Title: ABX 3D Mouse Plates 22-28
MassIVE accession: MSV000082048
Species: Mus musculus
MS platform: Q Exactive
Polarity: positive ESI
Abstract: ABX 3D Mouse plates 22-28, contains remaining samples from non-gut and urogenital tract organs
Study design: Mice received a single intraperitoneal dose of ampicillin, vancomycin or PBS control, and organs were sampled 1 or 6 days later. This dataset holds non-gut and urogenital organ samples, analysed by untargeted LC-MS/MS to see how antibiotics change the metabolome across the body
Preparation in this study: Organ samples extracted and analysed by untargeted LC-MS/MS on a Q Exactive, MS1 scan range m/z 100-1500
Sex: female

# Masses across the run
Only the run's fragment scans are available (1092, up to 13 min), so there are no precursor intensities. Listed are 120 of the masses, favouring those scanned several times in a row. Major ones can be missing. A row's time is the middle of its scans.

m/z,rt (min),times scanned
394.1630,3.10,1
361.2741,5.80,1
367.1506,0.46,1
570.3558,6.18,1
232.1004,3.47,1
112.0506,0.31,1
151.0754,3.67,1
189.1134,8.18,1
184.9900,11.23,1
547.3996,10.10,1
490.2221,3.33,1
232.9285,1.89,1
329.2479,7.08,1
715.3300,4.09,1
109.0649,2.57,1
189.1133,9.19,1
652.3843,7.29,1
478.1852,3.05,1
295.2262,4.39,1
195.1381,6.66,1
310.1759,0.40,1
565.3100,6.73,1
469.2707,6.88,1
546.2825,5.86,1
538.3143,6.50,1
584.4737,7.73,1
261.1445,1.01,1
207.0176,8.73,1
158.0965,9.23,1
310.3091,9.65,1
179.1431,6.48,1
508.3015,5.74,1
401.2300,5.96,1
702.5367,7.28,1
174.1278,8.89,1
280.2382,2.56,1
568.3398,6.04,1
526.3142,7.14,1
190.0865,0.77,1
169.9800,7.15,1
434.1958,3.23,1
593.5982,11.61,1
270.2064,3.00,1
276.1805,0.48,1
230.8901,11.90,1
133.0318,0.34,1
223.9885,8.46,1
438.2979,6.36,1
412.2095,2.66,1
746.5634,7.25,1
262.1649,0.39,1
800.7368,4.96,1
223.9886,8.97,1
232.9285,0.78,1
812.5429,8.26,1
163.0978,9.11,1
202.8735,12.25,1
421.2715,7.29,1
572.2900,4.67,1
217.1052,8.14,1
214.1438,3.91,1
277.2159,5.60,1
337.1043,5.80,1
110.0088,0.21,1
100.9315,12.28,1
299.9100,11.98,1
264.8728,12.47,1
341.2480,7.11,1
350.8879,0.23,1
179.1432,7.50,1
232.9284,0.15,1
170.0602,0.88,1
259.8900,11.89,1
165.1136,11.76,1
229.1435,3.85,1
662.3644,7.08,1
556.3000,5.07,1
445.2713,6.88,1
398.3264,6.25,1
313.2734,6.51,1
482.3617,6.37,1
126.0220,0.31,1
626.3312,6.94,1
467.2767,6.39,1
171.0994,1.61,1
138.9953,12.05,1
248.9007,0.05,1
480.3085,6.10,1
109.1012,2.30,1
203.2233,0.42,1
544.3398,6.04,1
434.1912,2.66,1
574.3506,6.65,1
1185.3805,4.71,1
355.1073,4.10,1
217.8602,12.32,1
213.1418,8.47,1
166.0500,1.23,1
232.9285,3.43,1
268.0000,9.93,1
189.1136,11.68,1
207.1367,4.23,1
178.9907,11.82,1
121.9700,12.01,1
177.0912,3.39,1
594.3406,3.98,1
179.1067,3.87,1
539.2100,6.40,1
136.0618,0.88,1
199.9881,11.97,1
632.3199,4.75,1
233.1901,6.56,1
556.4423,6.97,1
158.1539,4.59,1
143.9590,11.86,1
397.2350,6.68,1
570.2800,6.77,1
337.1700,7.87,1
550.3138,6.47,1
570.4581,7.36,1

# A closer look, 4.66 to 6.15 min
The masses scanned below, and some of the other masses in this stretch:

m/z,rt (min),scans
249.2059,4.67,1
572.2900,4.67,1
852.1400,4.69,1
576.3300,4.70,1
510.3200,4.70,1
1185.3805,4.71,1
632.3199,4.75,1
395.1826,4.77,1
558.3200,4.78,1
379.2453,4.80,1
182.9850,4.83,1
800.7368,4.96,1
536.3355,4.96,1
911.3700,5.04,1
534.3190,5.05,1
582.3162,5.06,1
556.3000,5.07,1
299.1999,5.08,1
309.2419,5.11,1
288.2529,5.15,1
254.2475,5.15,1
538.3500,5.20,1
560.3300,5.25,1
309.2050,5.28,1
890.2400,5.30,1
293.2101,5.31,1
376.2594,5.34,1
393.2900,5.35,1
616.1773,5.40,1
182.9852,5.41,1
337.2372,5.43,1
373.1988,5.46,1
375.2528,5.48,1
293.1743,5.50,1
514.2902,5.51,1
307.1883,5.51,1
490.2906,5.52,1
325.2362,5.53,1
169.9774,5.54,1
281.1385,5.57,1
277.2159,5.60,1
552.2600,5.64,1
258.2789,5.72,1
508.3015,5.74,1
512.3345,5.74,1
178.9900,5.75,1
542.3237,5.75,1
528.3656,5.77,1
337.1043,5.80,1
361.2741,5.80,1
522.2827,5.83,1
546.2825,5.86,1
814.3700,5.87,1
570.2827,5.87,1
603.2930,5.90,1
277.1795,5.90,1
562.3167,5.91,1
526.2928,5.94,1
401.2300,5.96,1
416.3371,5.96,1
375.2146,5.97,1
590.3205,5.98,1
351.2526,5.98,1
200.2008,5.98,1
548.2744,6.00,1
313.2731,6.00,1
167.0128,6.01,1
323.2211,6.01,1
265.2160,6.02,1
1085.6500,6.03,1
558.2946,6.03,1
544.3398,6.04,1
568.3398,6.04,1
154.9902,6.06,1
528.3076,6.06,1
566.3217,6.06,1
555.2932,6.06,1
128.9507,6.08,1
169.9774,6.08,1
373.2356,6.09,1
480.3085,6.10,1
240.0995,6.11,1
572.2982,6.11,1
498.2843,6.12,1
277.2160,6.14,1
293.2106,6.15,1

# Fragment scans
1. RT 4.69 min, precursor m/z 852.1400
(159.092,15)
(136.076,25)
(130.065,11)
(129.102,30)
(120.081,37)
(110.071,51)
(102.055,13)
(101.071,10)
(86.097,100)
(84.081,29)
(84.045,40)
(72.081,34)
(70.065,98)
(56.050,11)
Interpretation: Low-mass fragments fit 159.092 C10H11N2+, 136.076 C8H10NO+, 130.065 C9H8N+, 129.102 C6H13N2O+, 120.081 C8H10N+, 110.071 C5H8N3+, 102.055 C4H8NO2+, 101.071 C4H9N2O+, 86.097 C5H12N+, 84.081 C5H10N+, 84.045 C4H6NO+, 72.081 C4H10N+, 70.065 C4H8N+, 56.050 C3H6N+. Often a marker: 159.092 (tryptophan immonium), 136.076 (tyrosine immonium), 120.081 (phenylalanine immonium); isomers are possible.

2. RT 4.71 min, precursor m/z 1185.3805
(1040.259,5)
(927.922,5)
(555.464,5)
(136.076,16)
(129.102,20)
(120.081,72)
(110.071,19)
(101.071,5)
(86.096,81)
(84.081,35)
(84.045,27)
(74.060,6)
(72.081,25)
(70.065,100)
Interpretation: Low-mass fragments fit 136.076 C8H10NO+, 129.102 C6H13N2O+, 120.081 C8H10N+, 110.071 C5H8N3+, 101.071 C4H9N2O+, 86.096 C5H12N+, 84.081 C5H10N+, 84.045 C4H6NO+, 74.060 C3H8NO+, 72.081 C4H10N+, 70.065 C4H8N+. Often a marker: 136.076 (tyrosine immonium), 120.081 (phenylalanine immonium), 110.071 (histidine immonium); isomers are possible.

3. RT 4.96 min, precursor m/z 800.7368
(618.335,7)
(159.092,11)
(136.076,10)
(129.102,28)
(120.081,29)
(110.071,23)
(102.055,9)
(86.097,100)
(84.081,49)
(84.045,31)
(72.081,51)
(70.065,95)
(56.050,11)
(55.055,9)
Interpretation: Low-mass fragments fit 159.092 C10H11N2+, 136.076 C8H10NO+, 129.102 C6H13N2O+, 120.081 C8H10N+, 110.071 C5H8N3+, 102.055 C4H8NO2+, 86.097 C5H12N+, 84.081 C5H10N+, 84.045 C4H6NO+, 72.081 C4H10N+, 70.065 C4H8N+, 56.050 C3H6N+, 55.055 C4H7+. Often a marker: 120.081 (phenylalanine immonium), 110.071 (histidine immonium), 86.097 (leucine or isoleucine immonium); isomers are possible.

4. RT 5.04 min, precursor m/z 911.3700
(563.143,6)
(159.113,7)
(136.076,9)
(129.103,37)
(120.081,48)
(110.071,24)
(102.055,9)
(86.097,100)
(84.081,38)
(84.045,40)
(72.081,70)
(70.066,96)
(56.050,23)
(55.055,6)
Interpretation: Low-mass fragments fit 159.113 C7H15N2O2+, 136.076 C8H10NO+, 129.103 C6H13N2O+, 120.081 C8H10N+, 110.071 C5H8N3+, 102.055 C4H8NO2+, 86.097 C5H12N+, 84.081 C5H10N+, 84.045 C4H6NO+, 72.081 C4H10N+, 70.066 C4H8N+, 56.050 C3H6N+, 55.055 C4H7+. Often a marker: 120.081 (phenylalanine immonium), 110.071 (histidine immonium), 86.097 (leucine or isoleucine immonium); isomers are possible.

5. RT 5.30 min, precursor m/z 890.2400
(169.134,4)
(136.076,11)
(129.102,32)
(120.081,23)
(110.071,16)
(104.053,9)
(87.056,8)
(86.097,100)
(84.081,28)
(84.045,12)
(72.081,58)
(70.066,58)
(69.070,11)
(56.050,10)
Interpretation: Low-mass fragments fit 136.076 C8H10NO+, 129.102 C6H13N2O+, 120.081 C8H10N+, 110.071 C5H8N3+, 87.056 C3H7N2O+, 86.097 C5H12N+, 84.081 C5H10N+, 84.045 C4H6NO+, 72.081 C4H10N+, 70.066 C4H8N+, 69.070 C5H9+, 56.050 C3H6N+. Often a marker: 120.081 (phenylalanine immonium), 110.071 (histidine immonium), 84.081 (lysine or pipecolate immonium); isomers are possible.

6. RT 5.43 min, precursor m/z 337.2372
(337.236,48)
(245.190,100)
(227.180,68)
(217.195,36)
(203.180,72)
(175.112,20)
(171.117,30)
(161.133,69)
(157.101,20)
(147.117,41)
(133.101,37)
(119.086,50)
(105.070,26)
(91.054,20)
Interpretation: Composition C20H33O4+; not identified further.
Assigned peaks:
- 337.236 precursor
- 245.190 C17H25O+ (loss of C3H8O3)
- 227.180 C17H23+
- 217.195 C16H25+
- 203.180 C15H23+
- 175.112 C12H15O+
- 171.117 C13H15+
- 161.133 C12H17+
- 157.101 C12H13+
- 147.117 C11H15+
- 133.101 C10H13+
- 119.086 C9H11+
- 105.070 C8H9+
- 91.054 C7H7+

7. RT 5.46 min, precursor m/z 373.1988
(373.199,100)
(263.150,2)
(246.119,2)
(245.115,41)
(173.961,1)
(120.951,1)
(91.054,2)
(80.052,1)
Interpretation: Composition C20H30NaO5+; not identified further.
Chance of each structure for C20H30O5 [M+Na]+:
- O=C1OC(CO)(COC(=O)C2CCCCC2)CC1=CC1CCCCC1, p=16%
- other, p=84%
Assigned peaks:
- 373.199 precursor
- 245.115 C13H18NaO3+

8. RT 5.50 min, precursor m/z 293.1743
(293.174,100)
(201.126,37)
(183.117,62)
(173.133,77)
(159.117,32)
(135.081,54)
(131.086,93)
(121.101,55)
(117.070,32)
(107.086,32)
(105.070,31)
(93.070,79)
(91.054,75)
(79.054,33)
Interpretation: Composition C17H25O4+; not identified further.
Assigned peaks:
- 293.174 precursor
- 183.117 C14H15+
- 173.133 C13H17+
- 159.117 C12H15+
- 135.081 C9H11O+
- 131.086 C10H11+
- 121.101 C9H13+
- 117.070 C9H9+
- 107.086 C8H11+
- 105.070 C8H9+
- 93.070 C7H9+
- 91.054 C7H7+
- 79.054 C6H7+

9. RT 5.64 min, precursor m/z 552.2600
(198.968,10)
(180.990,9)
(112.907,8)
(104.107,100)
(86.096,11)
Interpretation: Low-mass fragments fit 104.107 C5H14NO+, 86.096 C5H12N+. Often a marker: 104.107 (choline); isomers are possible.

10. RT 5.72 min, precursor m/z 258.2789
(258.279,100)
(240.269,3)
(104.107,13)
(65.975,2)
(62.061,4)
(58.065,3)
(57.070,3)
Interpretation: Composition C16H36NO+; not identified further. Class: Organonitrogen compounds.
Assigned peaks:
- 258.279 precursor
- 240.269 C16H34N+ (loss of H2O)
- 104.107 C5H14NO+
- 62.061 C2H8NO+
- 58.065 C3H8N+
- 57.070 C4H9+

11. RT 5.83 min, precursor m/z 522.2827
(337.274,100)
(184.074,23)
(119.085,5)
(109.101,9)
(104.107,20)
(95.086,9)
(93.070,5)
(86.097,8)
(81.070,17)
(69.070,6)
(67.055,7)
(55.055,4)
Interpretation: C24H45NO9P+; most likely C24H44NO9P as [M+H]+. No structure assigned. Class: Glycerophospholipids.
Assigned peaks:
- 337.274 C21H37O3+
- 184.074 C5H15NO4P+
- 119.085 C9H11+
- 109.101 C8H13+
- 104.107 C5H14NO+
- 95.086 C7H11+
- 93.070 C7H9+
- 86.097 C5H12N+
- 81.070 C6H9+
- 69.070 C5H9+
- 67.055 C5H7+
- 55.055 C4H7+

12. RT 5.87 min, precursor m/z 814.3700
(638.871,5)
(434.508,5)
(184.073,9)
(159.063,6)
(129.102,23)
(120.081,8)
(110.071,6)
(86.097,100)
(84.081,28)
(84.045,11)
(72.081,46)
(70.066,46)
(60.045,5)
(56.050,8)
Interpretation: Low-mass fragments fit 129.102 C6H13N2O+, 120.081 C8H10N+, 110.071 C5H8N3+, 86.097 C5H12N+, 84.081 C5H10N+, 84.045 C4H6NO+, 72.081 C4H10N+, 70.066 C4H8N+, 60.045 C2H6NO+, 56.050 C3H6N+. Often a marker: 84.081 (lysine or pipecolate immonium), 70.066 (proline immonium); isomers are possible.

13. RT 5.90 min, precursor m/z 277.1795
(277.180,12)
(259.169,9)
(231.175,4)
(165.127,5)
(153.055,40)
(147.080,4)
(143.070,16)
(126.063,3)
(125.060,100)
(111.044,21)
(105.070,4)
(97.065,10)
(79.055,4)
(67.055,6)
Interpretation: Composition C17H25O3+; not identified further.
Assigned peaks:
- 277.180 precursor
- 259.169 C17H23O2+ (loss of H2O)
- 165.127 C11H17O+
- 153.055 C8H9O3+
- 147.080 C10H11O+
- 143.070 C7H11O3+
- 125.060 C7H9O2+
- 111.044 C6H7O2+
- 105.070 C8H9+
- 97.065 C6H9O+
- 79.055 C6H7+
- 67.055 C5H7+

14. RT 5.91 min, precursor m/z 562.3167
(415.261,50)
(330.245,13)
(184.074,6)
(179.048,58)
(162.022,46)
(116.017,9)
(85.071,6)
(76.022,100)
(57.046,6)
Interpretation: 3-hydroxyhexadecanoyl glutathione, CCCCCCCCCCCCCC(O)CC(=O)NC(CCC(=O)NC(CS)C(=O)NCC(=O)O)C(=O)O or a close isomer (C26H47N3O8S, [M+H]+). Class: Carboxylic acids and derivatives.
Assigned peaks:
- 330.245 C18H36NO2S+
- 162.022 C5H8NO3S+
- 116.017 C4H6NOS+
- 76.022 C2H6NS+

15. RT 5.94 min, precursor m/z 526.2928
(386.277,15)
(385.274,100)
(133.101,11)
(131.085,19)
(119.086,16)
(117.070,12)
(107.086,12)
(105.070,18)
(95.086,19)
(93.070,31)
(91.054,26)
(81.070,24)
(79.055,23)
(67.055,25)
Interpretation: Lipid: LPE 22:6 (C27H44NO7P, [M+H]+).
Assigned peaks:
- 385.274 C25H37O3+
- 133.101 C10H13+
- 131.085 C10H11+
- 119.086 C9H11+
- 117.070 C9H9+
- 107.086 C8H11+
- 105.070 C8H9+
- 95.086 C7H11+
- 93.070 C7H9+
- 91.054 C7H7+
- 81.070 C6H9+
- 79.055 C6H7+
- 67.055 C5H7+

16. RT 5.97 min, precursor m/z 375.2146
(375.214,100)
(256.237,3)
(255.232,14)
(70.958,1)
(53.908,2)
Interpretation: C20H32NaO5+; most likely C20H32O5 as [M+Na]+. No structure assigned.
Assigned peaks:
- 375.214 precursor
- 255.232 C16H31O2+

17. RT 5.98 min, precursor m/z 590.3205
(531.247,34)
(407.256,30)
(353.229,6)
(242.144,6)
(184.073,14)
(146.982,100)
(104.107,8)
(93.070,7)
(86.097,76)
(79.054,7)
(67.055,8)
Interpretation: A weak lead: LPC 22:6, C30H50NO7P, [M+Na]+.
Assigned peaks:
- 531.247 C27H41NaO7P+ (loss of C3H9N)
- 146.982 C2H5NaO4P+
- 104.107 C5H14NO+
- 93.070 C7H9+
- 86.097 C5H12N+
- 79.054 C6H7+
- 67.055 C5H7+

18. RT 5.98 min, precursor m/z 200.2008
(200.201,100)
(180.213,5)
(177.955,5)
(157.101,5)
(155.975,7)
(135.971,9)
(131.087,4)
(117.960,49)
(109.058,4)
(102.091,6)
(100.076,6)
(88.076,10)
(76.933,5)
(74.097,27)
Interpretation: C12H26NO+; most likely C12H25NO as [M+H]+. No structure assigned.

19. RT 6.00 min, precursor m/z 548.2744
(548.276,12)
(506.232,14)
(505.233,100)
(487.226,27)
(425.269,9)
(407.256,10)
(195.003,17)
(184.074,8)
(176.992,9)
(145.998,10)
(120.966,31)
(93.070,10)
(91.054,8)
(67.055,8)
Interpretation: Comes out with scan 15, and the two masses fit one molecule, C27H44NO7P, as [M+H]+ there and [M+Na]+ here. The ion is then C27H44NNaO7P+.
Assigned peaks:
- 548.276 precursor
- 505.233 C25H39NaO7P+ (loss of C2H5N)
- 407.256 C25H36NaO3+
- 195.003 C3H9NaO6P+
- 176.992 C3H7NaO5P+
- 145.998 C2H6NNaO3P+
- 93.070 C7H9+
- 91.054 C7H7+
- 67.055 C5H7+

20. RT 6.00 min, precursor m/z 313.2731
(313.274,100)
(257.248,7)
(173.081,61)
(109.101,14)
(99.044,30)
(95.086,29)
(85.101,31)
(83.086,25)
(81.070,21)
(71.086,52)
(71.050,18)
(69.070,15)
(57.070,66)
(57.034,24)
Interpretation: A weak lead: MG 16:0, C19H38O4, [M+H-H2O]+.
Assigned peaks:
- 313.274 precursor
- 257.248 C16H33O2+ (loss of C3H4O)
- 109.101 C8H13+
- 99.044 C5H7O2+
- 95.086 C7H11+
- 85.101 C6H13+
- 83.086 C6H11+
- 81.070 C6H9+
- 71.086 C5H11+
- 71.050 C4H7O+
- 69.070 C5H9+
- 57.070 C4H9+
- 57.034 C3H5O+

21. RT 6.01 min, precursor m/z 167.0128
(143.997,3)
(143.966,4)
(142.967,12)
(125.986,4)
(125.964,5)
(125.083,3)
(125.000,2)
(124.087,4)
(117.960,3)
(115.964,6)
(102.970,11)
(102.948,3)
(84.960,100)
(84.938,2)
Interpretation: Reads as inorganic or metal-containing ion.

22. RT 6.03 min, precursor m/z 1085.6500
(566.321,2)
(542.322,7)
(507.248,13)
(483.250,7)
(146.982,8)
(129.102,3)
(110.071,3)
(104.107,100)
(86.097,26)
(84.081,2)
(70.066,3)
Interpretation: Ion formula probably C54H100N2NaO14P2+.
Assigned peaks:
- 146.982 C2H5NaO4P+
- 104.107 C5H14NO+
- 86.097 C5H12N+

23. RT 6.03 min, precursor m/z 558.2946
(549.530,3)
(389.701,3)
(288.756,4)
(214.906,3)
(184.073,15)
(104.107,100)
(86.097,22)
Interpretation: A weak lead: LPC 18:2, C26H50NO7P, [M+K]+.
Assigned peaks:
- 104.107 C5H14NO+
- 86.097 C5H12N+

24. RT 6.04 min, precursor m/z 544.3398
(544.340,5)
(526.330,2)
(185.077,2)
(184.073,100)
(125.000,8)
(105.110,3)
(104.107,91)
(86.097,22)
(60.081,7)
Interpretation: Fragments are those of a lysophosphatidylcholine. Mass fits LPC 20:4, C28H50NO7P, as [M+H]+. The chain is known only by its carbons and double bonds.
Assigned peaks:
- 544.340 precursor
- 184.073 C5H15NO4P+
- 125.000 C2H6O4P+
- 104.107 C5H14NO+
- 86.097 C5H12N+
- 60.081 C3H10N+

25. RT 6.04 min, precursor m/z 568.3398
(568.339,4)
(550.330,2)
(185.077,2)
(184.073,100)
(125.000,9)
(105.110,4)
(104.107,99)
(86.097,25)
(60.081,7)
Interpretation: Elutes with scan 17, and together they fit one molecule, C30H50NO7P, as [M+Na]+ there and [M+H]+ here. LPC 22:6, C30H50NO7P, [M+H]+; lysophosphatidylcholine by its class-specific fragments. Double-bond position and branching are not determined.
Assigned peaks:
- 568.339 precursor
- 184.073 C5H15NO4P+
- 125.000 C2H6O4P+
- 104.107 C5H14NO+
- 86.097 C5H12N+
- 60.081 C3H10N+

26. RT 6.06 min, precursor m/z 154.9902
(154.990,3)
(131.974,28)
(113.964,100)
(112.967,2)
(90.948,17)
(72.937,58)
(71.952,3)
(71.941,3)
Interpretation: Reads as inorganic or metal-containing ion.

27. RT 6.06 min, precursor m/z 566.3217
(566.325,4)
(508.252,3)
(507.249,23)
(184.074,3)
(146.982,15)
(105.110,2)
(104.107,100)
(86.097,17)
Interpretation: Appears at about the same time as scan 24, and the two masses fit one molecule, C28H50NO7P, as [M+H]+ there and [M+Na]+ here. A weak lead: LPC 20:4, C28H50NO7P, [M+Na]+.
Assigned peaks:
- 566.325 precursor
- 507.249 C25H41NaO7P+ (loss of C3H9N)
- 146.982 C2H5NaO4P+
- 104.107 C5H14NO+
- 86.097 C5H12N+

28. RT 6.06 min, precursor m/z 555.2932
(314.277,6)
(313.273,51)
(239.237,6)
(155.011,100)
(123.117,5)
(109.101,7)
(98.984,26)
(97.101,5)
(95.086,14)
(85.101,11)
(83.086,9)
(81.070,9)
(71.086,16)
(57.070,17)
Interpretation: Probably LPI 16:0, C25H49O12P, as [M+H-H2O]+.
Assigned peaks:
- 313.273 C19H37O3+
- 239.237 C16H31O+
- 155.011 C3H8O5P+
- 123.117 C9H15+
- 109.101 C8H13+
- 98.984 H4O4P+
- 97.101 C7H13+
- 95.086 C7H11+
- 85.101 C6H13+
- 83.086 C6H11+
- 81.070 C6H9+
- 71.086 C5H11+
- 57.070 C4H9+

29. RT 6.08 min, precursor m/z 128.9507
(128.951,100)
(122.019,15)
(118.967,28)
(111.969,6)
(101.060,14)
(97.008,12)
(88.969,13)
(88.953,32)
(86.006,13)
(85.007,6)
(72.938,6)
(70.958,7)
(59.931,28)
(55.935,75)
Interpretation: Reads as inorganic or metal-containing ion.

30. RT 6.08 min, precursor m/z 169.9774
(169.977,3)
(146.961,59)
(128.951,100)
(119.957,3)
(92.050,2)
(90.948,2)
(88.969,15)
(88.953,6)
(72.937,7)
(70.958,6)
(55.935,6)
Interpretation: Reads as inorganic or metal-containing ion.

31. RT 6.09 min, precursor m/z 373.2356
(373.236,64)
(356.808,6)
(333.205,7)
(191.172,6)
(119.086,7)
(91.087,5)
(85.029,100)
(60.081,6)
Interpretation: Ion formula probably C23H33O4+. This scan alone may not settle the call.
Assigned peaks:
- 373.236 precursor
- 119.086 C9H11+
- 85.029 C4H5O2+

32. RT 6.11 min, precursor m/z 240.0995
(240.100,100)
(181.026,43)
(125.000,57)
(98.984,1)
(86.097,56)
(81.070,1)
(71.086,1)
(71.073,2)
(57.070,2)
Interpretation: [M]+ of C8H19NO5P; a weak lead is C[N+](C)(C)CCOP(=O)(O)OCCC=O or something close to it. Class: Organic phosphoric acids and derivatives.
Assigned peaks:
- 240.100 precursor
- 181.026 C5H10O5P+ (loss of C3H9N)
- 125.000 C2H6O4P+
- 86.097 C5H12N+

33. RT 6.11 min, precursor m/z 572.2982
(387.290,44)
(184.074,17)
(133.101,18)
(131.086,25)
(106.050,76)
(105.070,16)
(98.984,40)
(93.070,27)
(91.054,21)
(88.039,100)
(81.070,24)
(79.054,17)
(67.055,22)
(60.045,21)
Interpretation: A weak lead: LPS 22:5, C28H46NO9P, [M+H]+.
Assigned peaks:
- 387.290 C25H39O3+
- 184.074 C5H15NO4P+
- 133.101 C10H13+
- 131.086 C10H11+
- 106.050 C3H8NO3+
- 105.070 C8H9+
- 98.984 H4O4P+
- 93.070 C7H9+
- 91.054 C7H7+
- 88.039 C3H6NO2+
- 81.070 C6H9+
- 79.054 C6H7+
- 67.055 C5H7+
- 60.045 C2H6NO+

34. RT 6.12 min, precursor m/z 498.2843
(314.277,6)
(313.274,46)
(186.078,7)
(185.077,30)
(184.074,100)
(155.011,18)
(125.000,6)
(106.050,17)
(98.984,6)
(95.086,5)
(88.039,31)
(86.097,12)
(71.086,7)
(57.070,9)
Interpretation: A weak lead: LPS 16:0, C22H44NO9P, [M+H]+.
Assigned peaks:
- 313.274 C19H37O3+
- 184.074 C5H15NO4P+
- 155.011 C3H8O5P+
- 125.000 C2H6O4P+
- 106.050 C3H8NO3+
- 98.984 H4O4P+
- 95.086 C7H11+
- 88.039 C3H6NO2+
- 86.097 C5H12N+
- 71.086 C5H11+
- 57.070 C4H9+

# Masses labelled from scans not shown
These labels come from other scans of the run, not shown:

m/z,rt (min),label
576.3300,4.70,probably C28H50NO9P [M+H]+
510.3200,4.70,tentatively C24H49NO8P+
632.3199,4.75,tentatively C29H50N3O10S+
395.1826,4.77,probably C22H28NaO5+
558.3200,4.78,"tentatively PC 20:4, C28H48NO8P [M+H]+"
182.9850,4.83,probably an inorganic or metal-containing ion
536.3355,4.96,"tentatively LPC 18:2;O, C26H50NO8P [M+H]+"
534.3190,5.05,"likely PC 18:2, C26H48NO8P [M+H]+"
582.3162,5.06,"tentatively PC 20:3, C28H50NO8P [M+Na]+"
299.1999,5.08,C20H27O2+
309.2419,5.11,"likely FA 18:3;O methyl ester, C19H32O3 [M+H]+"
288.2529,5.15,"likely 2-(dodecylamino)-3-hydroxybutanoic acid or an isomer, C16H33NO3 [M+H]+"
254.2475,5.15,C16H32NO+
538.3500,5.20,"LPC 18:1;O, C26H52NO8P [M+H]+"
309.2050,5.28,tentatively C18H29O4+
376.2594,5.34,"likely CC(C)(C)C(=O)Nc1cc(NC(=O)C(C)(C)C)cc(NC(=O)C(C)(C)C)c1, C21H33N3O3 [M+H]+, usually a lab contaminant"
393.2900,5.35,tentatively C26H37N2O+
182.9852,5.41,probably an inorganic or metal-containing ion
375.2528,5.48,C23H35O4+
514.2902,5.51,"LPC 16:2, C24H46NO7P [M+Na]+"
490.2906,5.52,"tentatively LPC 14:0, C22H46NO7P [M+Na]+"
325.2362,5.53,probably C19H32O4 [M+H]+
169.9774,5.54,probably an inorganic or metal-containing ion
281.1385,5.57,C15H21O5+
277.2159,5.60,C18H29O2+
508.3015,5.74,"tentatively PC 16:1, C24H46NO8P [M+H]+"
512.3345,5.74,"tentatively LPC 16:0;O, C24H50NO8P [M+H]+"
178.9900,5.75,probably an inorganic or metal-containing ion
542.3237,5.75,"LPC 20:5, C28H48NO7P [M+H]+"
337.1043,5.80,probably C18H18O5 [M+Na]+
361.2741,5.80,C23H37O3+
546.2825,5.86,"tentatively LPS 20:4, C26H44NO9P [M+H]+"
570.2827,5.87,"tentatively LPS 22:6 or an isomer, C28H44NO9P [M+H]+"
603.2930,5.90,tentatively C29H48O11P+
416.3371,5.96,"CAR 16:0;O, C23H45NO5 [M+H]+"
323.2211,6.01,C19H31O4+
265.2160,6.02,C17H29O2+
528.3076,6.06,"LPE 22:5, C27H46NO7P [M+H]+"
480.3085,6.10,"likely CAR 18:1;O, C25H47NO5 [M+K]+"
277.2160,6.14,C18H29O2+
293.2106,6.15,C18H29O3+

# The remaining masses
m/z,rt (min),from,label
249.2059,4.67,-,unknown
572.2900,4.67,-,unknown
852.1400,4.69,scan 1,unknown
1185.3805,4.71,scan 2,unknown
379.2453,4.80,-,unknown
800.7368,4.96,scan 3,unknown
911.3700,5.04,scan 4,unknown
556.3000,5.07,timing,probably [M+Na]+ of the molecule that gives 534.3190 (likely PC 18:2)
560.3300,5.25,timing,probably [M+Na]+ of the molecule that gives 538.3500 (LPC 18:1;O)
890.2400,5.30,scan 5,unknown
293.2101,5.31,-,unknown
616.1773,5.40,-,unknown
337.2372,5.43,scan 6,C20H33O4+
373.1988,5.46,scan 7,C20H30NaO5+
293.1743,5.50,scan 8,C17H25O4+
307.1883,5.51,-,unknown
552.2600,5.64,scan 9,unknown
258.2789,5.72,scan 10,C16H36NO+
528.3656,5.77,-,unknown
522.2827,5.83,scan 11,probably C24H44NO9P [M+H]+
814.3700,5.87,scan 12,unknown
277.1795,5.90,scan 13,C17H25O3+
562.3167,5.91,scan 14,"3-hydroxyhexadecanoyl glutathione or an isomer, C26H47N3O8S [M+H]+"
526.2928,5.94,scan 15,"LPE 22:6, C27H44NO7P [M+H]+"
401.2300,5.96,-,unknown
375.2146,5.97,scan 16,probably C20H32O5 [M+Na]+
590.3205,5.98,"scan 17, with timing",probably [M+Na]+ of the molecule that gives 568.3398 (LPC 22:6)
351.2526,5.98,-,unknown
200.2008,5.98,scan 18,probably C12H25NO [M+H]+
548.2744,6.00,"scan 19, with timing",probably [M+Na]+ of the molecule that gives 526.2928 (LPE 22:6)
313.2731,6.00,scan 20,"tentatively MG 16:0, C19H38O4 [M+H-H2O]+"
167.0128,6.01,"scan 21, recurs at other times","probably an inorganic or metal-containing ion (perhaps background, or a peak's tail)"
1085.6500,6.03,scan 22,tentatively C54H100N2NaO14P2+
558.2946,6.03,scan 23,"tentatively LPC 18:2, C26H50NO7P [M+K]+"
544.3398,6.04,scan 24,"LPC 20:4, C28H50NO7P [M+H]+"
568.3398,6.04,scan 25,"LPC 22:6, C30H50NO7P [M+H]+"
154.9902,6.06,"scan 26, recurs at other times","probably an inorganic or metal-containing ion (perhaps background, or a peak's tail)"
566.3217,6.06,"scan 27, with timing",probably [M+Na]+ of the molecule that gives 544.3398 (LPC 20:4)
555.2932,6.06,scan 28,"likely LPI 16:0, C25H49O12P [M+H-H2O]+"
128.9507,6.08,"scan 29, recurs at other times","probably an inorganic or metal-containing ion (perhaps background, or a peak's tail)"
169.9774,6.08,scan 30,probably an inorganic or metal-containing ion
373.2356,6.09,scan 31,tentatively C23H33O4+
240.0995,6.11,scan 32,"tentatively C[N+](C)(C)CCOP(=O)(O)OCCC=O or an isomer, C8H19NO5P [M]+"
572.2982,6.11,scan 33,"tentatively LPS 22:5, C28H46NO9P [M+H]+"
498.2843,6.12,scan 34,"tentatively LPS 16:0, C22H44NO9P [M+H]+"

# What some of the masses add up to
- At 5.05 min, 2 masses probably come from one molecule, likely PC 18:2 (C26H48NO8P): 534.3190 [M+H]+ and 556.3000 [M+Na]+.
- At 5.20 min, 2 masses probably come from one molecule, LPC 18:1;O (C26H52NO8P): 538.3500 [M+H]+ and 560.3300 [M+Na]+.
- At 5.94 min, 2 masses probably come from one molecule, LPE 22:6 (C27H44NO7P): 526.2928 [M+H]+ and 548.2744 [M+Na]+.
- At 6.04 min, 2 masses probably come from one molecule, LPC 20:4 (C28H50NO7P): 544.3398 [M+H]+ and 566.3217 [M+Na]+.
- At 6.04 min, 2 masses probably come from one molecule, LPC 22:6 (C30H50NO7P): 568.3398 [M+H]+ and 590.3205 [M+Na]+.